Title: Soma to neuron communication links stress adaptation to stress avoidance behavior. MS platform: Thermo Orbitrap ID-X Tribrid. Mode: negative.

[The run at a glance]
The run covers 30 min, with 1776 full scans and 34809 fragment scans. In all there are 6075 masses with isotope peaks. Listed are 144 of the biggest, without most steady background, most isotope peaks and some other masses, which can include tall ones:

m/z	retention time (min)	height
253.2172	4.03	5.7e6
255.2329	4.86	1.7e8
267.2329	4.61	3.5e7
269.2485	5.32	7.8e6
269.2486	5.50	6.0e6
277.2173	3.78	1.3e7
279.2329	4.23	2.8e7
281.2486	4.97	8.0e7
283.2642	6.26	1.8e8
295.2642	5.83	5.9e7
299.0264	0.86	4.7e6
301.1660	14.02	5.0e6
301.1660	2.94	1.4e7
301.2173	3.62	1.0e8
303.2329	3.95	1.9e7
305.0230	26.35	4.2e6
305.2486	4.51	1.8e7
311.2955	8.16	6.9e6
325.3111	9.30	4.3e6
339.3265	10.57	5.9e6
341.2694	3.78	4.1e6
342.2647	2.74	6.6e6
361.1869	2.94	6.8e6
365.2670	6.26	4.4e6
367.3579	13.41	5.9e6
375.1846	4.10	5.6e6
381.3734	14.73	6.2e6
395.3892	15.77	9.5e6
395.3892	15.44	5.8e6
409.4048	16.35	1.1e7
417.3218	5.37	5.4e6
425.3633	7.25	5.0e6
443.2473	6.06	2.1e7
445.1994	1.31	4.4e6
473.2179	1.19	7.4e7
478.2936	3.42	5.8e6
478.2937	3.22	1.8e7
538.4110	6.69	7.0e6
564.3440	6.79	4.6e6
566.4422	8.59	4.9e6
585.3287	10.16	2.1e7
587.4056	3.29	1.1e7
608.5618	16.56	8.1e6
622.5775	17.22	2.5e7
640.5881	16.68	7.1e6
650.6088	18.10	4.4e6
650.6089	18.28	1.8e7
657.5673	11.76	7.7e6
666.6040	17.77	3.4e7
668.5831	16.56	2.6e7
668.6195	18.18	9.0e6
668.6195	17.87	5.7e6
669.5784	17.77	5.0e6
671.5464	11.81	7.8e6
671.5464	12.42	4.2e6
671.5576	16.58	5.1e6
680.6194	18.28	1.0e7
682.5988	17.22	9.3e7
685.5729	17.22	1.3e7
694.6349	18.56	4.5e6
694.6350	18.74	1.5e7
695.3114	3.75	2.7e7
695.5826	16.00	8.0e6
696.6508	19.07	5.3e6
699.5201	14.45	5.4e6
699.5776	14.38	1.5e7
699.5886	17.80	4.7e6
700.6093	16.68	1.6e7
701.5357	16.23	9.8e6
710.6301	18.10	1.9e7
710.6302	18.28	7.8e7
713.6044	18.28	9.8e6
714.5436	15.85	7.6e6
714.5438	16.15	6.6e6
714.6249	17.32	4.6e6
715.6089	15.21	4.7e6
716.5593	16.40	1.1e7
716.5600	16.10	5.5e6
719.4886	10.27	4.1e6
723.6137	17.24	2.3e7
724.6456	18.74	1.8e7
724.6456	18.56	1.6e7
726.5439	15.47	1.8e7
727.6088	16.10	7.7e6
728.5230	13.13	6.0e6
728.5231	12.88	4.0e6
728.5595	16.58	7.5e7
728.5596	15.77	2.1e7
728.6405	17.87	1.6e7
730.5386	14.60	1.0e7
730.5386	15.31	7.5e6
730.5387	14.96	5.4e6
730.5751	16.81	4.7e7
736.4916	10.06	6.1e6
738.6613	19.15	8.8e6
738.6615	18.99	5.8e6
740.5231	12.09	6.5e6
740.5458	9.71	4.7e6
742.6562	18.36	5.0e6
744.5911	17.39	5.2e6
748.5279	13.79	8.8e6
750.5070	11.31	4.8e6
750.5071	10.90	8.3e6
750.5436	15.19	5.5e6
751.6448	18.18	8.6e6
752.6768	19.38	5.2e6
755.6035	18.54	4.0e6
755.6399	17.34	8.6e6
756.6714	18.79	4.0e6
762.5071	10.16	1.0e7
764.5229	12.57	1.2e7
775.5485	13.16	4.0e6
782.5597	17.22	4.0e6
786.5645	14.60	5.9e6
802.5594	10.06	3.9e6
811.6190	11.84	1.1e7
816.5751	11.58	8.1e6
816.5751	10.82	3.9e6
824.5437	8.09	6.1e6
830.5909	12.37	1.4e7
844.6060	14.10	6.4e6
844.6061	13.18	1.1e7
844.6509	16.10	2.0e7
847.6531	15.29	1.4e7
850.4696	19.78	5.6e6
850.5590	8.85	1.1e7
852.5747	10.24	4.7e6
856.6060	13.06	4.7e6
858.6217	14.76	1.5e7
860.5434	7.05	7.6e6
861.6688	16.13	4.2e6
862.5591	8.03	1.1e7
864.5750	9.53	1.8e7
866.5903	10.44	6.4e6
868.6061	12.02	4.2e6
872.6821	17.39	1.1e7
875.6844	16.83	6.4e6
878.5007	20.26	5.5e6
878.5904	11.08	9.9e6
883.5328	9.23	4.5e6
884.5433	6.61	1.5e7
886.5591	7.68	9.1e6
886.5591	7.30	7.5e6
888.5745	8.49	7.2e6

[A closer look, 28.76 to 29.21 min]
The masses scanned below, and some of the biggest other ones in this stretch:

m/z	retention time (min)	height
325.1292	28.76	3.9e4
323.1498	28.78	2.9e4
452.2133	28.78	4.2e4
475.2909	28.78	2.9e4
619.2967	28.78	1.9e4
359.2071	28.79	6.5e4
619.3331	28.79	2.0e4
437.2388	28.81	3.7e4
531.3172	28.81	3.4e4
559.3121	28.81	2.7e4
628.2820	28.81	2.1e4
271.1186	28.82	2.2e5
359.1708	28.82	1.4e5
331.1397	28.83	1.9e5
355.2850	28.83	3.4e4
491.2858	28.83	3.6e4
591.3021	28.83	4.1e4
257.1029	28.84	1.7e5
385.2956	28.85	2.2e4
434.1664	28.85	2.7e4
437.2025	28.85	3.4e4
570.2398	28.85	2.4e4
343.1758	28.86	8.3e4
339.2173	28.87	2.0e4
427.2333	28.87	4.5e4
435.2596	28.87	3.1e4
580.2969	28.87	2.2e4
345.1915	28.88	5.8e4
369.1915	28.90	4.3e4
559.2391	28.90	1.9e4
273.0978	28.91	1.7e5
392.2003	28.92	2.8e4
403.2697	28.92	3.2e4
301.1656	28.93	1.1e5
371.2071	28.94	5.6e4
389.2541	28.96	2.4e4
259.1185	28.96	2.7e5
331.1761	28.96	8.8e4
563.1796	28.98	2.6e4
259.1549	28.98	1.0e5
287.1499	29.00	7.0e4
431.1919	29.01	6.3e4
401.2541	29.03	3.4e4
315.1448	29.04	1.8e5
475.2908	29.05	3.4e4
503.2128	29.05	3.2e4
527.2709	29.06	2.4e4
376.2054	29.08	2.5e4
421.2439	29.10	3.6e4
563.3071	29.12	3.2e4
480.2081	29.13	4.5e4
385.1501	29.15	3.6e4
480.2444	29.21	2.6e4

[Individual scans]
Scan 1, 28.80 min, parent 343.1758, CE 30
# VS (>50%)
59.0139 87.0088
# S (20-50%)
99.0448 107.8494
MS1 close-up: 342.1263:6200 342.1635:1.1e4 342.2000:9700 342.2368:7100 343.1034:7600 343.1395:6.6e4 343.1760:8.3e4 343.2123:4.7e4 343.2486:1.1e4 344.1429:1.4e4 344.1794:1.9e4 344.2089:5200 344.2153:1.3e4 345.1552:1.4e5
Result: The ion is C17H27O7-.
Assigned peaks: 59.0139: C2H3O2-; 87.0088: C3H3O3-; 99.0448: C5H7O2-

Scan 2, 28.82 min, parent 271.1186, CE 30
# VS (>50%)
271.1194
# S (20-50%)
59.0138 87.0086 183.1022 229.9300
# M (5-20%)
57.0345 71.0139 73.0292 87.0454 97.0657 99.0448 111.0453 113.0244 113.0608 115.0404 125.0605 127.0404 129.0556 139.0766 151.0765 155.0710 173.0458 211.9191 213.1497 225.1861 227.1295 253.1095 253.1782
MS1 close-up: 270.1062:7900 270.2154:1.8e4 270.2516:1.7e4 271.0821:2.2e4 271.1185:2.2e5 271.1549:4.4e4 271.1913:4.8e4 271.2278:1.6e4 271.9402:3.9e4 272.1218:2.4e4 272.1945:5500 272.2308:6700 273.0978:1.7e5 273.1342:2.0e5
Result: The ion is C13H19O6-.
Assigned peaks: 57.0345: C3H5O-; 59.0138: C2H3O2-; 71.0139: C3H3O2-; 73.0292: C3H5O2-; 87.0086: C3H3O3-; 87.0454: C4H7O2-; 97.0657: C6H9O-; 99.0448: C5H7O2-; 111.0453: C6H7O2-; 113.0244: C5H5O3-; 113.0608: C6H9O2-; 115.0404: C5H7O3-; 125.0605: C7H9O2-; 127.0404: C6H7O3-; 129.0556: C6H9O3-; 139.0766: C8H11O2-; 151.0765: C9H11O2-; 155.0710: C8H11O3-; 173.0458: C7H9O5- loss of C6H10O; 183.1022: C10H15O3- loss of C3H4O3; 227.1295: C12H19O4- loss of CO2; 271.1194: precursor

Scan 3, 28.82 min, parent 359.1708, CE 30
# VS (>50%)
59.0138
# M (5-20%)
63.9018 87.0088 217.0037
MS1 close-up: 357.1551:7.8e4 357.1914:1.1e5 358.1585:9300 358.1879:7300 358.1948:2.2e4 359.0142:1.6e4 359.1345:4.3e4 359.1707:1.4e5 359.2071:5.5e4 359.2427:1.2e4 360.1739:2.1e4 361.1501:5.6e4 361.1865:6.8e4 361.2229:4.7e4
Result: The ion is C17H27O8-.
Assigned peaks: 59.0138: C2H3O2-; 87.0088: C3H3O3-

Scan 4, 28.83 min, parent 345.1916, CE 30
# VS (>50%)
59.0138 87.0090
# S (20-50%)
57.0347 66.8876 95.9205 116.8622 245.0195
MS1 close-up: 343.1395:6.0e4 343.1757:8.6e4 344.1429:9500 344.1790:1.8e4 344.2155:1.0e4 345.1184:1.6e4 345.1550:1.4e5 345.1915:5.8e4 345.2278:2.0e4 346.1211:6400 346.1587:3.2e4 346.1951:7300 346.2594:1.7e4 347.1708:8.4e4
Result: The ion is C17H29O7-.
Assigned peaks: 57.0347: C3H5O-; 59.0138: C2H3O2-; 87.0090: C3H3O3-

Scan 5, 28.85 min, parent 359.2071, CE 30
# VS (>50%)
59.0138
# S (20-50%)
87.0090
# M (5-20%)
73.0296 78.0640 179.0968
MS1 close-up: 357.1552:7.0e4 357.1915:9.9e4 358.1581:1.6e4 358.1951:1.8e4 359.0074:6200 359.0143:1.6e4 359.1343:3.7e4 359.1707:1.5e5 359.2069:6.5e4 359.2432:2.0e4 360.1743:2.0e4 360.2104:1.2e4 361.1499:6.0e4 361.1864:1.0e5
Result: The ion is C18H31O7-.
Assigned peaks: 59.0138: C2H3O2-; 73.0296: C3H5O2-; 87.0090: C3H3O3-

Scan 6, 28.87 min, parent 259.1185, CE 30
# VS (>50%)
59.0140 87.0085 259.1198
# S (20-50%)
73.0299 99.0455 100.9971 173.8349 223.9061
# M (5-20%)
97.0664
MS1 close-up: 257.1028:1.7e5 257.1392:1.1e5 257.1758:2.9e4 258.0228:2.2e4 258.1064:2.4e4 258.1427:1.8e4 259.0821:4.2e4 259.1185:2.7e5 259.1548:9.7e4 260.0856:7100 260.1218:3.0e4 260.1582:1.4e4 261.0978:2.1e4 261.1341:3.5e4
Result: The ion is C12H19O6-.
Assigned peaks: 59.0140: C2H3O2-; 73.0299: C3H5O2-; 87.0085: C3H3O3-; 97.0664: C6H9O-; 99.0455: C5H7O2-; 259.1198: precursor

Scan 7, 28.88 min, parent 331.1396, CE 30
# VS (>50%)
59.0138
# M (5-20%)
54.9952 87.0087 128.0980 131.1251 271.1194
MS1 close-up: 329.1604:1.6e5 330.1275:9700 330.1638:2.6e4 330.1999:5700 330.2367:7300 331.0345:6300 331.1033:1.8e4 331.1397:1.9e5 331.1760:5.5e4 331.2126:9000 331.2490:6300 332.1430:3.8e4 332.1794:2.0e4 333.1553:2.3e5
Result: The ion is C15H23O8-.
Assigned peaks: 59.0138: C2H3O2-; 87.0087: C3H3O3-; 271.1194: C13H19O6- loss of C2H4O2

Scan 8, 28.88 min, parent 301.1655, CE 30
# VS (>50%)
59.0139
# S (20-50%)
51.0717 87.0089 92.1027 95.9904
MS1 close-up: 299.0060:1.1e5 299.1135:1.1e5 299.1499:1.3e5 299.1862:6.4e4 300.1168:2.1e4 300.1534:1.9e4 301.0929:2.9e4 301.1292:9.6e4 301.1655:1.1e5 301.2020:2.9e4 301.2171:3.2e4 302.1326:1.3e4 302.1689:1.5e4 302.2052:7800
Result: The ion is C15H25O6-.
Assigned peaks: 59.0139: C2H3O2-; 87.0089: C3H3O3-

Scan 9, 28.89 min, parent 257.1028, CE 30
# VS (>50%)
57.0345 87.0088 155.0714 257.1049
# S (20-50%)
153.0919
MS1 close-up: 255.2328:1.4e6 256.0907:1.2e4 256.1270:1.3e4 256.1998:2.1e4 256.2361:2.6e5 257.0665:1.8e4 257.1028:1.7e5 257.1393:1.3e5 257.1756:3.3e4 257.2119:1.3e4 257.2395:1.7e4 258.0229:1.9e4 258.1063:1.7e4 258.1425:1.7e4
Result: The ion is C12H17O6-.
Assigned peaks: 57.0345: C3H5O-; 87.0088: C3H3O3-; 153.0919: C9H13O2-; 155.0714: C8H11O3-; 257.1049: precursor

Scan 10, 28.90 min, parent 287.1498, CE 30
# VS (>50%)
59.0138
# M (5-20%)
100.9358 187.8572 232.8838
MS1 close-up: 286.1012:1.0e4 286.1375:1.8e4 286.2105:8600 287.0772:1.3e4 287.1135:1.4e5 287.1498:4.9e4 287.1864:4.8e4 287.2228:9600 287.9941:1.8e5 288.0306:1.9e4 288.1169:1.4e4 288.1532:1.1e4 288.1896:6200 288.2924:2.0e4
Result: The ion is C14H23O6-.
Assigned peaks: 59.0138: C2H3O2-

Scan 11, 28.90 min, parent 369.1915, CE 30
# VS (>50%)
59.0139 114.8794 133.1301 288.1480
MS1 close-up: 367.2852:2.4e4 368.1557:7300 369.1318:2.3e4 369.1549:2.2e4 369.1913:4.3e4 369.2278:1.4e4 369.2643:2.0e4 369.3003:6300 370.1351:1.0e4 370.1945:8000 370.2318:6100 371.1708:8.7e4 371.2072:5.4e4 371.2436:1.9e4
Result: The ion is C19H29O7-. Another ion of the same compound would help confirm this. Much of the strong signal is not assigned to this ion. The spectrum may be mixed.

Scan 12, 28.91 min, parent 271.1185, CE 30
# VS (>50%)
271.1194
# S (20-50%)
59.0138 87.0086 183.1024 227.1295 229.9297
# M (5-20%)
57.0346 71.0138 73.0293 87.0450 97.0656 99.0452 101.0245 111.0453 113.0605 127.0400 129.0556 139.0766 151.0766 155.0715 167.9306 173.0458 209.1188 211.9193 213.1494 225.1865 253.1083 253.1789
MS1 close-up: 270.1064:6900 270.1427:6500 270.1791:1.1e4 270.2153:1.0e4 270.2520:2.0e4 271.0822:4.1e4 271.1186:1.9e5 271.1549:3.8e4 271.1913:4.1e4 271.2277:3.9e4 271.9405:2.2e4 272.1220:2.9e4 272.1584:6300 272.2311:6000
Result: The ion is C13H19O6-.
Assigned peaks: 57.0346: C3H5O-; 59.0138: C2H3O2-; 71.0138: C3H3O2-; 73.0293: C3H5O2-; 87.0086: C3H3O3-; 87.0450: C4H7O2-; 97.0656: C6H9O-; 99.0452: C5H7O2-; 101.0245: C4H5O3-; 111.0453: C6H7O2-; 113.0605: C6H9O2-; 127.0400: C6H7O3-; 129.0556: C6H9O3-; 139.0766: C8H11O2-; 151.0766: C9H11O2-; 155.0715: C8H11O3-; 173.0458: C7H9O5- loss of C6H10O; 183.1024: C10H15O3- loss of C3H4O3; 209.1188: C12H17O3- loss of CH2O3; 227.1295: C12H19O4- loss of CO2; 253.1083: C13H17O5- loss of H2O; 271.1194: precursor

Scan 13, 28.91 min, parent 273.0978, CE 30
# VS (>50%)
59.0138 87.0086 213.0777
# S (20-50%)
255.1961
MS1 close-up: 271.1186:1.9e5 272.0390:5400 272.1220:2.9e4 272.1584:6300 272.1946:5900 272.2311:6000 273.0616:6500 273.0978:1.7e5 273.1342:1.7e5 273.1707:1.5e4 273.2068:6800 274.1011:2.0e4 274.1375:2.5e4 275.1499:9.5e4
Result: The ion is C12H17O7-.
Assigned peaks: 59.0138: C2H3O2-; 87.0086: C3H3O3-; 213.0777: C10H13O5- loss of C2H4O2

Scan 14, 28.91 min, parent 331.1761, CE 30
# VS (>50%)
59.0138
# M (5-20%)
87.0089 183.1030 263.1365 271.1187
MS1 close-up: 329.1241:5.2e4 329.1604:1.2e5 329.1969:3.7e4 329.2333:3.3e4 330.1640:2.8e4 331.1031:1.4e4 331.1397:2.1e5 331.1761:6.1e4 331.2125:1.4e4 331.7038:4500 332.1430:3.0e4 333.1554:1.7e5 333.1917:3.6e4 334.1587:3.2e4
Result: The ion is C16H27O7-.
Assigned peaks: 59.0138: C2H3O2-; 87.0089: C3H3O3-; 183.1030: C10H15O3-; 271.1187: C13H19O6- loss of C3H8O

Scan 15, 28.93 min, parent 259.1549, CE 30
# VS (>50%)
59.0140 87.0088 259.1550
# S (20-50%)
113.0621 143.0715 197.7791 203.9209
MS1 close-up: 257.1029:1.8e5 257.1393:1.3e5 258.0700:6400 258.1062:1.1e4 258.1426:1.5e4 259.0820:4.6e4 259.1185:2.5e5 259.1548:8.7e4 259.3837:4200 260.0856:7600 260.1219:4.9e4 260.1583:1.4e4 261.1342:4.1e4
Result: The ion is C13H23O5-.
Assigned peaks: 59.0140: C2H3O2-; 87.0088: C3H3O3-; 143.0715: C7H11O3-; 259.1550: precursor

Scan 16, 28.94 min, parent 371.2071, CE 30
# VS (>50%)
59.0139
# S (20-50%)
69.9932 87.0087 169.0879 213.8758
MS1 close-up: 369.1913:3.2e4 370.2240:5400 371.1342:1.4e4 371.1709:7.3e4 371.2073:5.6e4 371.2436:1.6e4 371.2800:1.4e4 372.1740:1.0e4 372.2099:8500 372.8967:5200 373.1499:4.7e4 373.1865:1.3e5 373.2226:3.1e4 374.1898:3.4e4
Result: The ion is C19H31O7-.
Assigned peaks: 59.0139: C2H3O2-; 87.0087: C3H3O3-; 169.0879: C9H13O3-

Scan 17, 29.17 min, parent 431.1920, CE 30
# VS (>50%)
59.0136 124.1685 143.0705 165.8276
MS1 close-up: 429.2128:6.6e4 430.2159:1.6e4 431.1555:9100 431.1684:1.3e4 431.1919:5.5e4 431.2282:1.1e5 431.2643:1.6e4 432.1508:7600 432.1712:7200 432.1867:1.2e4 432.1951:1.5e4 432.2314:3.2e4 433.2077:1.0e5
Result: Best ion formula, uncertain: C20H31O10-. The spectrum may be mixed.
Assigned peaks: 59.0136: C2H3O2-; 143.0705: C7H11O3-

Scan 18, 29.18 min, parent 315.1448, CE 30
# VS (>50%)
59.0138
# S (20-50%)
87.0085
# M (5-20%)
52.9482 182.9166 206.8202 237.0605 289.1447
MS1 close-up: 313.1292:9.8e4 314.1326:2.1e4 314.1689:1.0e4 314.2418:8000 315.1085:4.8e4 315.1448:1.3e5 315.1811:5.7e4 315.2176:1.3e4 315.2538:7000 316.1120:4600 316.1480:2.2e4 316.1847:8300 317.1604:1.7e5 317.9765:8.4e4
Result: The ion is C15H23O7-. A better scan would help confirm this.
Assigned peaks: 59.0138: C2H3O2-; 87.0085: C3H3O3-

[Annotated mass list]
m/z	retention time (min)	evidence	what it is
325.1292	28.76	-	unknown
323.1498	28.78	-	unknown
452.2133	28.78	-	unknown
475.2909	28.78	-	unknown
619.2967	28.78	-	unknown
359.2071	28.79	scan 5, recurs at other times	C18H31O7- (perhaps background, or a peak's tail)
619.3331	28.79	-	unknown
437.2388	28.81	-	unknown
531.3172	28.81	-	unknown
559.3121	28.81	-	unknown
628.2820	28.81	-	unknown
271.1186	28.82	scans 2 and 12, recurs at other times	C13H19O6- (perhaps background, or a peak's tail)
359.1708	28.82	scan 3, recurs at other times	C17H27O8- (perhaps background, or a peak's tail)
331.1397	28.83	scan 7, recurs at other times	C15H23O8- (perhaps background, or a peak's tail)
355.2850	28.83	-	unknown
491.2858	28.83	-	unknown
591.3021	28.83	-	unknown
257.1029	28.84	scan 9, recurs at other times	C12H17O6- (perhaps background, or a peak's tail)
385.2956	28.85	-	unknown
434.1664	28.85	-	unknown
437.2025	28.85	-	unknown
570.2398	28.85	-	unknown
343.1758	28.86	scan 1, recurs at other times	C17H27O7- (perhaps background, or a peak's tail)
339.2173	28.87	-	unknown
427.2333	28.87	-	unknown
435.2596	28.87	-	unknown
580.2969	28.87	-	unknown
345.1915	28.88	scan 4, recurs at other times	C17H29O7- (perhaps background, or a peak's tail)
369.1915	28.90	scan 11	probably C19H29O7- (the spectrum may be mixed)
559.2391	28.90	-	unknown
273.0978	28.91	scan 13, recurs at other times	C12H17O7- (perhaps background, or a peak's tail)
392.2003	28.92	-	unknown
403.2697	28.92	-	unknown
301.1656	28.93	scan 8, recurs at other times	C15H25O6- (perhaps background, or a peak's tail)
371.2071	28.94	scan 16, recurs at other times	C19H31O7- (perhaps background, or a peak's tail)
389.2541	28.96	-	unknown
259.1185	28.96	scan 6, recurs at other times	C12H19O6- (perhaps background, or a peak's tail)
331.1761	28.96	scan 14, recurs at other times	C16H27O7- (perhaps background, or a peak's tail)
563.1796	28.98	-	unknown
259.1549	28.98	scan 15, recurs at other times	C13H23O5- (perhaps background, or a peak's tail)
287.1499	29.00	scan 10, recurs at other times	C14H23O6- (perhaps background, or a peak's tail)
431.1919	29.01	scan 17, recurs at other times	tentatively C20H31O10- (the spectrum may be mixed) (perhaps background, or a peak's tail)
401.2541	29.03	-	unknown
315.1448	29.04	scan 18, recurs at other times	probably C15H23O7- (perhaps background, or a peak's tail)
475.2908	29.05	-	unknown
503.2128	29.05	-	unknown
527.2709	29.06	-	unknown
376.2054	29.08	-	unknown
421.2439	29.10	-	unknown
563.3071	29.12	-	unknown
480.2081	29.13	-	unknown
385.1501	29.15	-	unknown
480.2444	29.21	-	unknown